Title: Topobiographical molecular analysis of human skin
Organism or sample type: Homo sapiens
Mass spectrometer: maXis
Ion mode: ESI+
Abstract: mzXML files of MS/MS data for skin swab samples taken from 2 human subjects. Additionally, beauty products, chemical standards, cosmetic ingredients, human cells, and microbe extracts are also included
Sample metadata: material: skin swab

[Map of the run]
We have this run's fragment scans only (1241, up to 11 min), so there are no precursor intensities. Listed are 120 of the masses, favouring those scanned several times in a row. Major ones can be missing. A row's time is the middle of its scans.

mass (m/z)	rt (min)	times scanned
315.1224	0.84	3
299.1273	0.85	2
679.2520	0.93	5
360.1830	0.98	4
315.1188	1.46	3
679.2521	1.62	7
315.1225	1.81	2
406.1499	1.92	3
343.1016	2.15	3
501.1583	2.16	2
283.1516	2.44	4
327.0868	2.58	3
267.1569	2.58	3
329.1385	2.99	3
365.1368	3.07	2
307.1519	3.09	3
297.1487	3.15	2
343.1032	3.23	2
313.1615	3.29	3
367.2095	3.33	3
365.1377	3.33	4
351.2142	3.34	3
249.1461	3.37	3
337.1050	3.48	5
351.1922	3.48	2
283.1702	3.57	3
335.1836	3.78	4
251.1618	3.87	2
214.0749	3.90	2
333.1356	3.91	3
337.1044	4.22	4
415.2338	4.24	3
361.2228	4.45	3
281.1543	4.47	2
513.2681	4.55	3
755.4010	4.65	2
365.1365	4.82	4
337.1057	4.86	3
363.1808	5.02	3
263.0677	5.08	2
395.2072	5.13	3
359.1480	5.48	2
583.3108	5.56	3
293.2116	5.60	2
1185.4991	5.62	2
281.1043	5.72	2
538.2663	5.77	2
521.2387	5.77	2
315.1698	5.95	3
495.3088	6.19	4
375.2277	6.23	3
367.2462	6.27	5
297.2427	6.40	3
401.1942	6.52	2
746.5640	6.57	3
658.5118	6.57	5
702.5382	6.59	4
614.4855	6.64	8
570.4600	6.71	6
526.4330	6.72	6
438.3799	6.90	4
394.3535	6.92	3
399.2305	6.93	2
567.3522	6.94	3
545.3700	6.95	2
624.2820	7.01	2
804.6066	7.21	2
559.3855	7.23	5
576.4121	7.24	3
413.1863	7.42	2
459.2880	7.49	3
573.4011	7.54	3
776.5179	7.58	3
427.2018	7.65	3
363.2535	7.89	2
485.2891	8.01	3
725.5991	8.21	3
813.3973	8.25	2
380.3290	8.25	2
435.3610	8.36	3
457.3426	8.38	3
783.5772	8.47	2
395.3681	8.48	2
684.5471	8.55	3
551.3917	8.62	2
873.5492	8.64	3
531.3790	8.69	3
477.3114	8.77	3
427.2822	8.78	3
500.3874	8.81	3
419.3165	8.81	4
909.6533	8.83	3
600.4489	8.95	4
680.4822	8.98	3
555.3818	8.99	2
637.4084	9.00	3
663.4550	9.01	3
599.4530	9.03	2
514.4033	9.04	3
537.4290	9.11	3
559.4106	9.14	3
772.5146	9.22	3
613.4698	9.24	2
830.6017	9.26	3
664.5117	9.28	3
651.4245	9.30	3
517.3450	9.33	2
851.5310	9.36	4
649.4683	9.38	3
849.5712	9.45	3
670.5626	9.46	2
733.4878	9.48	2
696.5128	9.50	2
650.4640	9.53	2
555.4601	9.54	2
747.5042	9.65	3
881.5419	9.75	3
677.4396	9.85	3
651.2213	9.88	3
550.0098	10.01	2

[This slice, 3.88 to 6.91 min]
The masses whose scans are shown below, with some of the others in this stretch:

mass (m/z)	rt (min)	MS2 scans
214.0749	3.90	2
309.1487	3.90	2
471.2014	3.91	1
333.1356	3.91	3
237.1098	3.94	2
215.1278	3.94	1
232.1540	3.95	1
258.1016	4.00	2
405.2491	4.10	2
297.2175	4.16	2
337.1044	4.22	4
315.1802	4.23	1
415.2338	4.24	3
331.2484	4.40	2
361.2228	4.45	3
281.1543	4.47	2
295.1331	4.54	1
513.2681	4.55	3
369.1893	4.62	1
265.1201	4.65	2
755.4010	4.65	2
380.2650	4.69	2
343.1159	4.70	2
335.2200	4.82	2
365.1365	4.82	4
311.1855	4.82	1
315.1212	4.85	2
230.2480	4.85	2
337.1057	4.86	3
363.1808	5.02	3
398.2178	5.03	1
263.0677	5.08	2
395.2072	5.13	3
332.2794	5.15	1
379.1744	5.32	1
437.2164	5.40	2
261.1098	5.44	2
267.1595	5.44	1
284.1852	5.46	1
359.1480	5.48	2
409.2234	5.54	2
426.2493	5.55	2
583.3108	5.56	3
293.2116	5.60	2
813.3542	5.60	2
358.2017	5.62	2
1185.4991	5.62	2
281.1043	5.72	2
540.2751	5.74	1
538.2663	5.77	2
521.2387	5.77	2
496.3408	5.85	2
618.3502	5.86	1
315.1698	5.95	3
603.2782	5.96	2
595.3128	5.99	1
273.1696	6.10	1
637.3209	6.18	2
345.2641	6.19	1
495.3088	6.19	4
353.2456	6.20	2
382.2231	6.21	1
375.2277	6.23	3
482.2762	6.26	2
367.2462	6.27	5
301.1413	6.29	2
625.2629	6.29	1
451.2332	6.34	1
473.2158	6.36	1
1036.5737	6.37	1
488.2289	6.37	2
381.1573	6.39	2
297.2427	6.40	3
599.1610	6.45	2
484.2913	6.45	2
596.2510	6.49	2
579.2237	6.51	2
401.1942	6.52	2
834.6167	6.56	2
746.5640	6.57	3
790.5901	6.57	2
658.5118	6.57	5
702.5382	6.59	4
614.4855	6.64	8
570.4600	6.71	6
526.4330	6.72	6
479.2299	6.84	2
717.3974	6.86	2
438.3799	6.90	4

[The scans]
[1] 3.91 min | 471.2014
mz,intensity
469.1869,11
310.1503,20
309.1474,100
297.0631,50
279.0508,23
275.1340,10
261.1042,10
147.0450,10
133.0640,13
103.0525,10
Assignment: Tentative composition C26H31O8+. Estimated probability 0.64.
Assigned peaks: 309.1474 C20H21O3+ | 279.0508 C13H11O7+ | 147.0450 C9H7O2+ | 133.0640 C9H9O+ | 103.0525 C8H7+

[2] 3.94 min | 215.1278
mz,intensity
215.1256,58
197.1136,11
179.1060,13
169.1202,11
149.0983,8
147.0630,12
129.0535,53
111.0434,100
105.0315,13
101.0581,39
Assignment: Tentative composition C11H19O4+. Estimated probability 0.73.
Assigned peaks: 215.1256 precursor | 179.1060 C11H15O2+ loss of 2 H2O | 169.1202 C10H17O2+ loss of CH2O2 | 147.0630 C6H11O4+ loss of C5H8 | 129.0535 C6H9O3+ loss of C5H10O | 111.0434 C6H7O2+ | 105.0315 C7H5O+ | 101.0581 C5H9O2+

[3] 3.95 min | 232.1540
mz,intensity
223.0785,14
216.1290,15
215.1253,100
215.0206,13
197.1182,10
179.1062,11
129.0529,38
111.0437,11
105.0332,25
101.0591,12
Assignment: Tentative composition C11H22NO4+. Estimated probability 0.87.
Assigned peaks: 215.1253 C11H19O4+ loss of NH3 | 197.1182 C11H17O3+ loss of H2O + NH3 | 179.1062 C11H15O2+ loss of 2 H2O + NH3 | 129.0529 C6H9O3+ | 111.0437 C6H7O2+ | 105.0332 C7H5O+ | 101.0591 C5H9O2+

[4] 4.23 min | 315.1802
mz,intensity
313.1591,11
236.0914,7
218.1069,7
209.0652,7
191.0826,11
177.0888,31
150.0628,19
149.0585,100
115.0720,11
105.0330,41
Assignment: Tentative composition C16H27O6+. This ion alone may not settle the call. Estimated probability 0.90.
Assigned peaks: 149.0585 C9H9O2+ | 105.0330 C7H5O+

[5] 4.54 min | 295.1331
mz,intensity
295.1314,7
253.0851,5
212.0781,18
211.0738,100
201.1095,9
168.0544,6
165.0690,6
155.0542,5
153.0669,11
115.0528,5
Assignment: Tentative composition C19H19O3+. Estimated probability 0.57.
Assigned peaks: 295.1314 precursor | 253.0851 C16H13O3+ loss of C3H6 | 211.0738 C14H11O2+ loss of C5H8O | 165.0690 C13H9+ | 115.0528 C9H7+

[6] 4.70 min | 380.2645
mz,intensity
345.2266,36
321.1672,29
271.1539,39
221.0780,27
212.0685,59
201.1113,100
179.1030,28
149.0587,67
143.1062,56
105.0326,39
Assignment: Composition C18H38NO7+; not identified further. This scan alone may not settle the call. Some main peaks are unassigned, so the spectrum may be mixed.

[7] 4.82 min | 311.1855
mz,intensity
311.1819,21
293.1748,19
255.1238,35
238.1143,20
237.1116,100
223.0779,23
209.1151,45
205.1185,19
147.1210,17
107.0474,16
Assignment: Tentative composition C17H27O5+.

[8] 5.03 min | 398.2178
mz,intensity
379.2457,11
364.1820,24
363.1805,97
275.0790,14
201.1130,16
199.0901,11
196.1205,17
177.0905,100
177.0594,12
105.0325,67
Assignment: Tentative composition C20H32NO7+. Estimated probability 0.59.
Assigned peaks: 363.1805 C20H27O6+ loss of H2O + NH3 | 177.0905 C11H13O2+ | 105.0325 C7H5O+

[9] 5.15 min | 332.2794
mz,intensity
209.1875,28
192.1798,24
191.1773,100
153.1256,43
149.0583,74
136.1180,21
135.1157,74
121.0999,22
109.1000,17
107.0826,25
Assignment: Tentative composition C18H38NO4+.

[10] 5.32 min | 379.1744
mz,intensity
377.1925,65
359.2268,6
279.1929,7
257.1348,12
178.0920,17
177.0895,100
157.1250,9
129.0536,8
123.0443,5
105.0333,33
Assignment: Tentative composition C20H27O7+. Estimated probability 0.60.
Assigned peaks: 279.1929 C17H27O3+ loss of C3O4 | 257.1348 C13H21O5+ | 177.0895 C11H13O2+ | 129.0536 C6H9O3+ | 123.0443 C7H7O2+ | 105.0333 C7H5O+

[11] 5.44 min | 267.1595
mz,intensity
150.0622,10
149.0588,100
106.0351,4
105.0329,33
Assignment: Likely 2-(2-butoxyethoxy)ethyl benzoate, CCCCOCCOCCOC(=O)c1ccccc1 (C15H22O4, [M+H]+). Estimated probability 0.72. Likely class: Benzene and substituted derivatives.
Assigned peaks: 149.0588 C9H9O2+ (piece *CCOC(=O)c1ccccc1) | 105.0329 C7H5O+ benzoyl
Ranked candidates for C15H22O4 [M+H]+: 2-(2-butoxyethoxy)ethyl benzoate, CCCCOCCOCCOC(=O)c1ccccc1: 72% | other: 28%

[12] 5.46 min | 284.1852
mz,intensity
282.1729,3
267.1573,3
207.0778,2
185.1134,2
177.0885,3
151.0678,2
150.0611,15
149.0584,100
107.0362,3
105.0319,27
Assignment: Comes out with scan 11, and together they fit one molecule, C15H22O4, as [M+H]+ there and [M+NH4]+ here. The ion is then C15H26NO4+.
Assigned peaks: 149.0584 C9H9O2+ | 105.0319 C7H5O+
Ranked candidates for C15H22O4 [M+NH4]+: 2-(2-butan-2-yloxyethoxy)ethyl benzoate, CCC(C)OCCOCCOC(=O)c1ccccc1: 8% | 2-(2-butoxyethoxy)ethyl benzoate, CCCCOCCOCCOC(=O)c1ccccc1: 5% | other: 87%

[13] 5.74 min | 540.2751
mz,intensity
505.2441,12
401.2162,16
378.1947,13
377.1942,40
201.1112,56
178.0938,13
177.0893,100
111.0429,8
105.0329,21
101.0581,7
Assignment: C27H42NO10+; most likely C27H38O10 as [M+NH4]+. No structure assigned. Estimated probability 0.97.
Assigned peaks: 505.2441 C27H37O9+ loss of H2O + NH3 | 401.2162 C20H33O8+ | 377.1942 C21H29O6+ | 201.1112 C10H17O4+ | 177.0893 C11H13O2+ | 111.0429 C6H7O2+ | 105.0329 C7H5O+ | 101.0581 C5H9O2+

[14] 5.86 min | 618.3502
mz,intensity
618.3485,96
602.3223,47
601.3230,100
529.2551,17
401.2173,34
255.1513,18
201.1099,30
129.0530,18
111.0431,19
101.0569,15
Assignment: Tentatively (AA-BD)3 cyclic, O=C1CCCCC(=O)OCCCCOC(=O)CCCCC(=O)OCCCCOC(=O)CCCCC(=O)OCCCCO1 (C30H48O12, [M+NH4]+). This scan alone may not settle the call. Estimated probability 0.53.
Assigned peaks: 618.3485 precursor | 601.3230 C30H49O12+ loss of NH3 | 529.2551 C26H41O11+ loss of C4H11NO | 401.2173 C20H33O8+ | 201.1099 C10H17O4+ | 129.0530 C6H9O3+ | 111.0431 C6H7O2+
Ranked candidates for C30H48O12 [M+NH4]+: (AA-BD)3 cyclic, O=C1CCCCC(=O)OCCCCOC(=O)CCCCC(=O)OCCCCOC(=O)CCCCC(=O)OCCCCO1: 53% | CCC1CC(=O)OC(CC)CC(=O)OC(CC)CC(=O)OC(CC)CC(=O)OC(CC)CC(=O)OC(CC)CC(=O)O1: 3% | other: 44%

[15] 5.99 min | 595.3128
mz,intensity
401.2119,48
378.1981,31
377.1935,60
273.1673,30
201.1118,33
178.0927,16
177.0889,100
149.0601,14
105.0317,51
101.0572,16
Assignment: Tentative composition C31H47O11+. This scan alone may not settle the call. Estimated probability 0.65.
Assigned peaks: 401.2119 C20H33O8+ | 377.1935 C21H29O6+ | 273.1673 C14H25O5+ | 201.1118 C10H17O4+ | 177.0889 C11H13O2+ | 149.0601 C9H9O2+ | 105.0317 C7H5O+

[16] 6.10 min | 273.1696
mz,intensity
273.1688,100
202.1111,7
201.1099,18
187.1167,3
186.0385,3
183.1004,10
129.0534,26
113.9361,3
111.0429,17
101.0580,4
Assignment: Composition C14H25O5+; not identified further. Estimated probability 0.98.
Assigned peaks: 273.1688 precursor | 201.1099 C10H17O4+ loss of C4H8O | 183.1004 C10H15O3+ loss of C4H10O2 | 129.0534 C6H9O3+ | 111.0429 C6H7O2+ | 101.0580 C5H9O2+

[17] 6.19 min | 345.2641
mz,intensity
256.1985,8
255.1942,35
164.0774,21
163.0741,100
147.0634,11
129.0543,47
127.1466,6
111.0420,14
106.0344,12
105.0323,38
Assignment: C19H37O5+; most likely C19H36O5 as [M+H]+. No structure assigned. Estimated probability 0.97. Likely class: Fatty Acyls.
Assigned peaks: 255.1942 C15H27O3+ loss of C4H10O2 | 163.0741 C10H11O2+ | 147.0634 C6H11O4+ | 129.0543 C6H9O3+ | 127.1466 C9H19+ | 111.0420 C6H7O2+ | 105.0323 C7H5O+

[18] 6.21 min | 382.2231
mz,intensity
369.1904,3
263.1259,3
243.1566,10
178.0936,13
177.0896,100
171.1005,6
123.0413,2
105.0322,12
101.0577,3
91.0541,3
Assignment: C20H32NO6+; most likely C20H28O6 as [M+NH4]+. No structure assigned. Estimated probability 0.97. Likely class: Benzene and substituted derivatives.
Assigned peaks: 243.1566 C13H23O4+ | 177.0896 C11H13O2+ | 171.1005 C9H15O3+ | 105.0322 C7H5O+

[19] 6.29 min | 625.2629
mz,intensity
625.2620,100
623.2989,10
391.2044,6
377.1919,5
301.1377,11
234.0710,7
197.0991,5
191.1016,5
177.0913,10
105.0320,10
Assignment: Tentative composition C32H42NaO11+. Estimated probability 0.58.
Assigned peaks: 625.2620 precursor | 301.1377 C16H22NaO4+ | 197.0991 C7H17O6+ | 191.1016 C10H16NaO2+ | 177.0913 C11H13O2+
Ranked candidates for C32H42O11 [M+Na]+: CCCC(=O)OC1C2CC(OC(=O)c3ccccc3)C3(COC(C)=O)C(OC(C)=O)C(OC(C)=O)CC(C)C13OC2(C)C: 13% | other: 87%

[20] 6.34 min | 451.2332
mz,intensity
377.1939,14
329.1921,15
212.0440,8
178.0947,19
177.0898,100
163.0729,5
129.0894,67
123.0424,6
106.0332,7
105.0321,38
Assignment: Tentative composition C24H35O8+. This ion alone may not settle the call. Estimated probability 0.73.
Assigned peaks: 377.1939 C21H29O6+ loss of C3H6O2 | 329.1921 C17H29O6+ | 177.0898 C11H13O2+ | 163.0729 C10H11O2+ | 129.0894 C7H13O2+ | 123.0424 C7H7O2+ | 105.0321 C7H5O+

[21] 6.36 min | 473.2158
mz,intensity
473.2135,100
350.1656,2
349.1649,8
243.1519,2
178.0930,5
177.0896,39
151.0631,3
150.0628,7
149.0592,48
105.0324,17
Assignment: C24H34NaO8+; most likely C24H34O8 as [M+Na]+. No structure assigned. This ion alone may not settle the call. Estimated probability 0.72.
Assigned peaks: 473.2135 precursor | 349.1649 C19H25O6+ | 149.0592 C9H9O2+

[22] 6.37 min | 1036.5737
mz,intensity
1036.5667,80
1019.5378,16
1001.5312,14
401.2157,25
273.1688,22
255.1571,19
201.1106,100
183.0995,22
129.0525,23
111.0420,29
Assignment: Tentative composition C50H86NO21+. Estimated probability 0.58.
Assigned peaks: 1036.5667 precursor | 1019.5378 C50H83O21+ loss of NH3 | 1001.5312 C50H81O20+ loss of H2O + NH3 | 401.2157 C20H33O8+ | 273.1688 C14H25O5+ | 255.1571 C14H23O4+ | 201.1106 C10H17O4+ | 183.0995 C10H15O3+ | 129.0525 C6H9O3+ | 111.0420 C6H7O2+
Ranked candidates for C50H82O21 [M+NH4]+: CC1CCC2(OC1)OC1CC3C4CCC5CC(OC6OC(COC7OC(C)C(O)C(O)C7O)C(OC7OCC(O)C(O)C7O)C(O)C6OC6OC(CO)C(O)C(O)C6O)CCC5(C)C4CCC3(C)C1C2C: 10% | CC1CCC2(OC1)OC1CC3C4CCC5CC(OC6OC(CO)C(OC7OCC(OC8OC(C)C(O)C(O)C8O)C(O)C7O)C(O)C6OC6OC(CO)C(O)C(O)C6O)CCC5(C)C4CCC3(C)C1C2C: 4% | CC1CCC2(OC1)OC1CC3C4CCC5CC(OC6OC(C)C(OC7OC(CO)C(OC8OC(CO)C(O)C(OC9OCC(O)C(O)C9O)C8O)C(O)C7O)C(O)C6O)CCC5(C)C4CCC3(C)C1C2C (in silico): 3% | other: 83%

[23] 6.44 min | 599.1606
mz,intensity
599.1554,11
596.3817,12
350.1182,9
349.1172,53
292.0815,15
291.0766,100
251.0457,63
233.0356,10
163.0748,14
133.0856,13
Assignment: C30H33O9P2+; most likely C30H32O9P2 as [M+H]+. No structure assigned. Estimated probability 0.96. Likely class: Organic phosphoric acids and derivatives.
Assigned peaks: 599.1554 precursor | 163.0748 C10H11O2+ | 133.0856 C6H13O3+
Ranked candidates for C30H32O9P2 [M+H]+: CC(COP(=O)(Oc1ccccc1)Oc1ccccc1)OC(C)COP(=O)(Oc1ccccc1)Oc1ccccc1: 15% | O=P(OCCCOCCCOP(=O)(Oc1ccccc1)Oc1ccccc1)(Oc1ccccc1)Oc1ccccc1 (in silico): 6% | CC(COCC(C)OP(=O)(Oc1ccccc1)Oc1ccccc1)OP(=O)(Oc1ccccc1)Oc1ccccc1 (in silico): 3% | other: 76%

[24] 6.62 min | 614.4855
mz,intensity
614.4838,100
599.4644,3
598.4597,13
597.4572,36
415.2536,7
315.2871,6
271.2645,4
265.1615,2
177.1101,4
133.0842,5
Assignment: C31H68NO10+; most likely C31H64O10 as [M+NH4]+. No structure assigned. Estimated probability 0.90. Likely class: Organooxygen compounds. This scan alone may not settle the call.
Assigned peaks: 614.4838 precursor | 597.4572 C31H65O10+ loss of NH3 | 415.2536 C18H39O10+ | 315.2871 C19H39O3+ | 271.2645 C17H35O2+ | 265.1615 C12H25O6+ | 177.1101 C8H17O4+ | 133.0842 C6H13O3+
Ranked candidates for C31H64O10 [M+NH4]+: CCCCCCCCCCCCCOCCOCCOCCOCCOCCOCCOCCOCCOCCO: 29% | CC(C)CCCCCCCCCCOCCOCCOCCOCCOCCOCCOCCOCCOCCO: 6% | CCCCCCCCCCC(C)COCCOCCOCCOCCOCCOCCOCCOCCOCCO: 5% | other: 60%

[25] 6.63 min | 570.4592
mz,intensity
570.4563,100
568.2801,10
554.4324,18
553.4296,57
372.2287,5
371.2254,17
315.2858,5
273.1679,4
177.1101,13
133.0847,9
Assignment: C29H64NO9+; most likely C29H60O9 as [M+NH4]+. No structure assigned. Estimated probability 0.78. Likely class: Organooxygen compounds.
Assigned peaks: 570.4563 precursor | 553.4296 C29H61O9+ loss of NH3 | 371.2254 C16H35O9+ | 273.1679 C14H25O5+ | 177.1101 C8H17O4+ | 133.0847 C6H13O3+
Ranked candidates for C29H60O9 [M+NH4]+: CCCCCCCCCCCCCOCCOCCOCCOCCOCCOCCOCCOCCO: 24% | other: 76%

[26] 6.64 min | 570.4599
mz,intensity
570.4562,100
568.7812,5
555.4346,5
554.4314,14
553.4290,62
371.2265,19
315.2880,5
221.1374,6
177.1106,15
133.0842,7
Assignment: C29H64NO9+; most likely C29H60O9 as [M+NH4]+. No structure assigned. Estimated probability 0.78. Likely class: Organooxygen compounds.
Assigned peaks: 570.4562 precursor | 553.4290 C29H61O9+ loss of NH3 | 371.2265 C16H35O9+ | 221.1374 C10H21O5+ | 177.1106 C8H17O4+ | 133.0842 C6H13O3+
Ranked candidates for C29H60O9 [M+NH4]+: CCCCCCCCCCCCCOCCOCCOCCOCCOCCOCCOCCOCCO: 24% | other: 76%

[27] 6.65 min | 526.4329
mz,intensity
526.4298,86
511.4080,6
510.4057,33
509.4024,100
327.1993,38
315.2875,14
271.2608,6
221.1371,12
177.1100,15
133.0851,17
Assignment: C27H60NO8+; most likely C27H56O8 as [M+NH4]+. No structure assigned. Estimated probability 0.89. Likely class: Organooxygen compounds.
Assigned peaks: 526.4298 precursor | 509.4024 C27H57O8+ loss of NH3 | 327.1993 C14H31O8+ | 271.2608 C17H35O2+
Ranked candidates for C27H56O8 [M+NH4]+: CCCCCCCCCCCCCOCCOCCOCCOCCOCCOCCOCCO: 23% | CC(C)CCCCCCCCCCOCCOCCOCCOCCOCCOCCOCCO: 16% | other: 61%

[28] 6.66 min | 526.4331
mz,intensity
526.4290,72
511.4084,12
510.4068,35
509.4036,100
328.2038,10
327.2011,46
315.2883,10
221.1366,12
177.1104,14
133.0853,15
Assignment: C27H60NO8+; most likely C27H56O8 as [M+NH4]+. No structure assigned. Estimated probability 0.88. Likely class: Organooxygen compounds.
Assigned peaks: 526.4290 precursor | 509.4036 C27H57O8+ loss of NH3 | 327.2011 C14H31O8+
Ranked candidates for C27H56O8 [M+NH4]+: CCCCCCCCCCCCCOCCOCCOCCOCCOCCOCCOCCO: 22% | CC(C)CCCCCCCCCCOCCOCCOCCOCCOCCOCCOCCO: 16% | other: 62%

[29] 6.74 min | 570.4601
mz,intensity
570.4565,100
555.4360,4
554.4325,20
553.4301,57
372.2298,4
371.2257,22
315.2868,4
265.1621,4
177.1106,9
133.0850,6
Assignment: C29H64NO9+; most likely C29H60O9 as [M+NH4]+. No structure assigned. Estimated probability 0.81. Likely class: Organooxygen compounds.
Assigned peaks: 570.4565 precursor | 553.4301 C29H61O9+ loss of NH3 | 371.2257 C16H35O9+ | 265.1621 C12H25O6+ | 177.1106 C8H17O4+ | 133.0850 C6H13O3+
Ranked candidates for C29H60O9 [M+NH4]+: CCCCCCCCCCCCCOCCOCCOCCOCCOCCOCCOCCOCCO: 24% | other: 76%

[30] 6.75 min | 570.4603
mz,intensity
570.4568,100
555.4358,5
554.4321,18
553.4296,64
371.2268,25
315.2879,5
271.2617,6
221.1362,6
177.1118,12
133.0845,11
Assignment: C29H64NO9+; most likely C29H60O9 as [M+NH4]+. No structure assigned. Estimated probability 0.80. Likely class: Organooxygen compounds.
Assigned peaks: 570.4568 precursor | 553.4296 C29H61O9+ loss of NH3 | 371.2268 C16H35O9+ | 271.2617 C17H35O2+ | 221.1362 C10H21O5+ | 177.1118 C8H17O4+ | 133.0845 C6H13O3+
Ranked candidates for C29H60O9 [M+NH4]+: CCCCCCCCCCCCCOCCOCCOCCOCCOCCOCCOCCOCCO: 24% | other: 76%

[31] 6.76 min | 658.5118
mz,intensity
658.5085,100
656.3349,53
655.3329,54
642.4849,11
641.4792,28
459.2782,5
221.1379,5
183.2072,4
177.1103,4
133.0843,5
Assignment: Composition C33H72NO11+; not identified further. This scan alone may not settle the call.

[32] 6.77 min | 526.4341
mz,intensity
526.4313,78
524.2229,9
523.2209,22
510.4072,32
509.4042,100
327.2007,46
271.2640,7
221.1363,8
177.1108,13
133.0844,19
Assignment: C27H60NO8+; most likely C27H56O8 as [M+NH4]+. No structure assigned. Estimated probability 0.88. Likely class: Organooxygen compounds.
Assigned peaks: 526.4313 precursor | 509.4042 C27H57O8+ loss of NH3 | 327.2007 C14H31O8+ | 271.2640 C17H35O2+
Ranked candidates for C27H56O8 [M+NH4]+: CCCCCCCCCCCCCOCCOCCOCCOCCOCCOCCOCCO: 23% | CC(C)CCCCCCCCCCOCCOCCOCCOCCOCCOCCOCCO: 16% | other: 61%

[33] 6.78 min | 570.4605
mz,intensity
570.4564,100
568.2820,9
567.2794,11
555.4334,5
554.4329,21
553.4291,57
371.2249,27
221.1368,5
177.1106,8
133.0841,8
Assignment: C29H64NO9+; most likely C29H60O9 as [M+NH4]+. No structure assigned. Estimated probability 0.79. Likely class: Organooxygen compounds.
Assigned peaks: 570.4564 precursor | 553.4291 C29H61O9+ loss of NH3 | 371.2249 C16H35O9+ | 221.1368 C10H21O5+ | 177.1106 C8H17O4+ | 133.0841 C6H13O3+
Ranked candidates for C29H60O9 [M+NH4]+: CCCCCCCCCCCCCOCCOCCOCCOCCOCCOCCOCCOCCO: 24% | other: 76%

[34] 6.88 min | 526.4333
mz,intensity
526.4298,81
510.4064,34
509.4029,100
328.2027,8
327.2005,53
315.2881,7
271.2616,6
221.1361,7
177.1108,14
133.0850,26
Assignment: C27H60NO8+; most likely C27H56O8 as [M+NH4]+. No structure assigned. Estimated probability 0.90. Likely class: Organooxygen compounds.
Assigned peaks: 526.4298 precursor | 509.4029 C27H57O8+ loss of NH3 | 327.2005 C14H31O8+ | 271.2616 C17H35O2+
Ranked candidates for C27H56O8 [M+NH4]+: CCCCCCCCCCCCCOCCOCCOCCOCCOCCOCCOCCO: 23% | CC(C)CCCCCCCCCCOCCOCCOCCOCCOCCOCCOCCO: 16% | other: 61%

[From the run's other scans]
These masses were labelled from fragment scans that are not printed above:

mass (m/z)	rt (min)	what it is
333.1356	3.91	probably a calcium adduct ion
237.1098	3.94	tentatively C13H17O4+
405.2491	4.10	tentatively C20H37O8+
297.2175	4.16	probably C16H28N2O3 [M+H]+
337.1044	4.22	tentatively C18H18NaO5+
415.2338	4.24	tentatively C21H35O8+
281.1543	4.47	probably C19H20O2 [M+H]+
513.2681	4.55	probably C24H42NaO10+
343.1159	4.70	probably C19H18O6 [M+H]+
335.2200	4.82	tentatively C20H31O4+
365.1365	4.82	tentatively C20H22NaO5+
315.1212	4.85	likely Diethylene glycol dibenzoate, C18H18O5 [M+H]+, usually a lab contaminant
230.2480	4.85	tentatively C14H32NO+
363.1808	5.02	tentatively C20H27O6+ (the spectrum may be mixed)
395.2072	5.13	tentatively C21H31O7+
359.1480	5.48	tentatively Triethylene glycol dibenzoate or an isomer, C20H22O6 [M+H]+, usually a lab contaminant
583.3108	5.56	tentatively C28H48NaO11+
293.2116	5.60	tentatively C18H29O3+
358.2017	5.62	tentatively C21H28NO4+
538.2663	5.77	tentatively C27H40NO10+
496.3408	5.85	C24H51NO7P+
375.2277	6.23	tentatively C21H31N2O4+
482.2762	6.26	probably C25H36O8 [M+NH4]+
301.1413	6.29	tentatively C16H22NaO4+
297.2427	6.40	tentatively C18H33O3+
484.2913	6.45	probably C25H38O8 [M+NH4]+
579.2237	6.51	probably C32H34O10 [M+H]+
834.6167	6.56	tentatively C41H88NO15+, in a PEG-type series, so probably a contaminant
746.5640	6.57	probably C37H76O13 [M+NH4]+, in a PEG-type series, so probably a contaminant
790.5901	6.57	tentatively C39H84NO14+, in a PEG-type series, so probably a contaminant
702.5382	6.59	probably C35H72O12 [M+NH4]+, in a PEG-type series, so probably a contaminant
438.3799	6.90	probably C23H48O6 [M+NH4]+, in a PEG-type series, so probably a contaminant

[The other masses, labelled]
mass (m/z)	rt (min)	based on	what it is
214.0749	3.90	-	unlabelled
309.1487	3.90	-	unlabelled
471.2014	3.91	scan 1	tentatively C26H31O8+
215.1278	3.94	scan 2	tentatively C11H19O4+
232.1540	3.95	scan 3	tentatively C11H22NO4+
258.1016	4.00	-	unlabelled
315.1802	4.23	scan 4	tentatively C16H27O6+
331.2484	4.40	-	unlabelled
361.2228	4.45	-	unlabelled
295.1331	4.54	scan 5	tentatively C19H19O3+
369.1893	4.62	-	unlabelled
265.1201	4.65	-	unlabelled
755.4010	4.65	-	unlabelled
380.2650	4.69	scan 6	probably C18H38NO7+ (the spectrum may be mixed)
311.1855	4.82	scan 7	tentatively C17H27O5+
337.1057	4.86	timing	probably [M+Na]+ of the molecule that gives 315.1212 (likely Diethylene glycol dibenzoate), usually a lab contaminant
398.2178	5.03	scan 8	tentatively C20H32NO7+
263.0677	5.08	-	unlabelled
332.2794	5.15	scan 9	tentatively C18H38NO4+
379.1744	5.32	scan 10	tentatively C20H27O7+
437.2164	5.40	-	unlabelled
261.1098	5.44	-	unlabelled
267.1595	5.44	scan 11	likely 2-(2-butoxyethoxy)ethyl benzoate, C15H22O4 [M+H]+, usually a lab contaminant
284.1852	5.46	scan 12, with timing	probably [M+NH4]+ of the molecule that gives 267.1595 (likely 2-(2-butoxyethoxy)ethyl benzoate), usually a lab contaminant
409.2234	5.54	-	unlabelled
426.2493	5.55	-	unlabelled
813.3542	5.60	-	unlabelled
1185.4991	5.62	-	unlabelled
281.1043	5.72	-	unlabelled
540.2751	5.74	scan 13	probably C27H38O10 [M+NH4]+
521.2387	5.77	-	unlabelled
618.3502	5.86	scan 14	tentatively (AA-BD)3 cyclic, C30H48O12 [M+NH4]+, usually a lab contaminant
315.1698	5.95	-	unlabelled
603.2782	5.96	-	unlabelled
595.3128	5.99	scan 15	tentatively C31H47O11+
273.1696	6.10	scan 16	C14H25O5+
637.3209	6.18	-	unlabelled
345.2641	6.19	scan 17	probably C19H36O5 [M+H]+
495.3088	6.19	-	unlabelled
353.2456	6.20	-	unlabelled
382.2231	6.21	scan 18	probably C20H28O6 [M+NH4]+
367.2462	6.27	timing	probably [M+Na]+ of the molecule that gives 345.2641 (C19H36O5)
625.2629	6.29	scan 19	tentatively C32H42NaO11+
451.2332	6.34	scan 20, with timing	probably [M+H]+ of the molecule that gives 473.2158 (C24H34O8)
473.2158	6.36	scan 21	probably C24H34O8 [M+Na]+
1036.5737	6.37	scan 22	tentatively C50H86NO21+
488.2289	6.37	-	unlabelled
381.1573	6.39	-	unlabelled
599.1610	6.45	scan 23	probably C30H32O9P2 [M+H]+
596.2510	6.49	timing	probably [M+NH4]+ of the molecule that gives 579.2237 (C32H34O10)
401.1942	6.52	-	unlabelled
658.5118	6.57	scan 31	probably C33H72NO11+, in a PEG-type series, so probably a contaminant
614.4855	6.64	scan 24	probably C31H64O10 [M+NH4]+, in a PEG-type series, so probably a contaminant
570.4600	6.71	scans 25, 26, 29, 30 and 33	probably C29H60O9 [M+NH4]+, in a PEG-type series, so probably a contaminant
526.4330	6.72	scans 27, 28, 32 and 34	probably C27H56O8 [M+NH4]+, in a PEG-type series, so probably a contaminant
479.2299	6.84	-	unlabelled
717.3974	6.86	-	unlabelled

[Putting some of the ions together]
- At 4.85 min, 2 masses probably come from one molecule, likely Diethylene glycol dibenzoate (C18H18O5), usually a lab contaminant: 315.1212 [M+H]+ and 337.1057 [M+Na]+.
- At 5.44 min, 2 masses probably come from one molecule, likely 2-(2-butoxyethoxy)ethyl benzoate (C15H22O4), usually a lab contaminant: 267.1595 [M+H]+ and 284.1852 [M+NH4]+.
- At 6.19 min, 2 masses probably come from one molecule, C19H36O5: 345.2641 [M+H]+ and 367.2462 [M+Na]+.
- At 6.36 min, 2 masses probably come from one molecule, C24H34O8: 473.2158 [M+Na]+ and 451.2332 [M+H]+.
- At 6.51 min, 2 masses probably come from one molecule, C32H34O10: 579.2237 [M+H]+ and 596.2510 [M+NH4]+.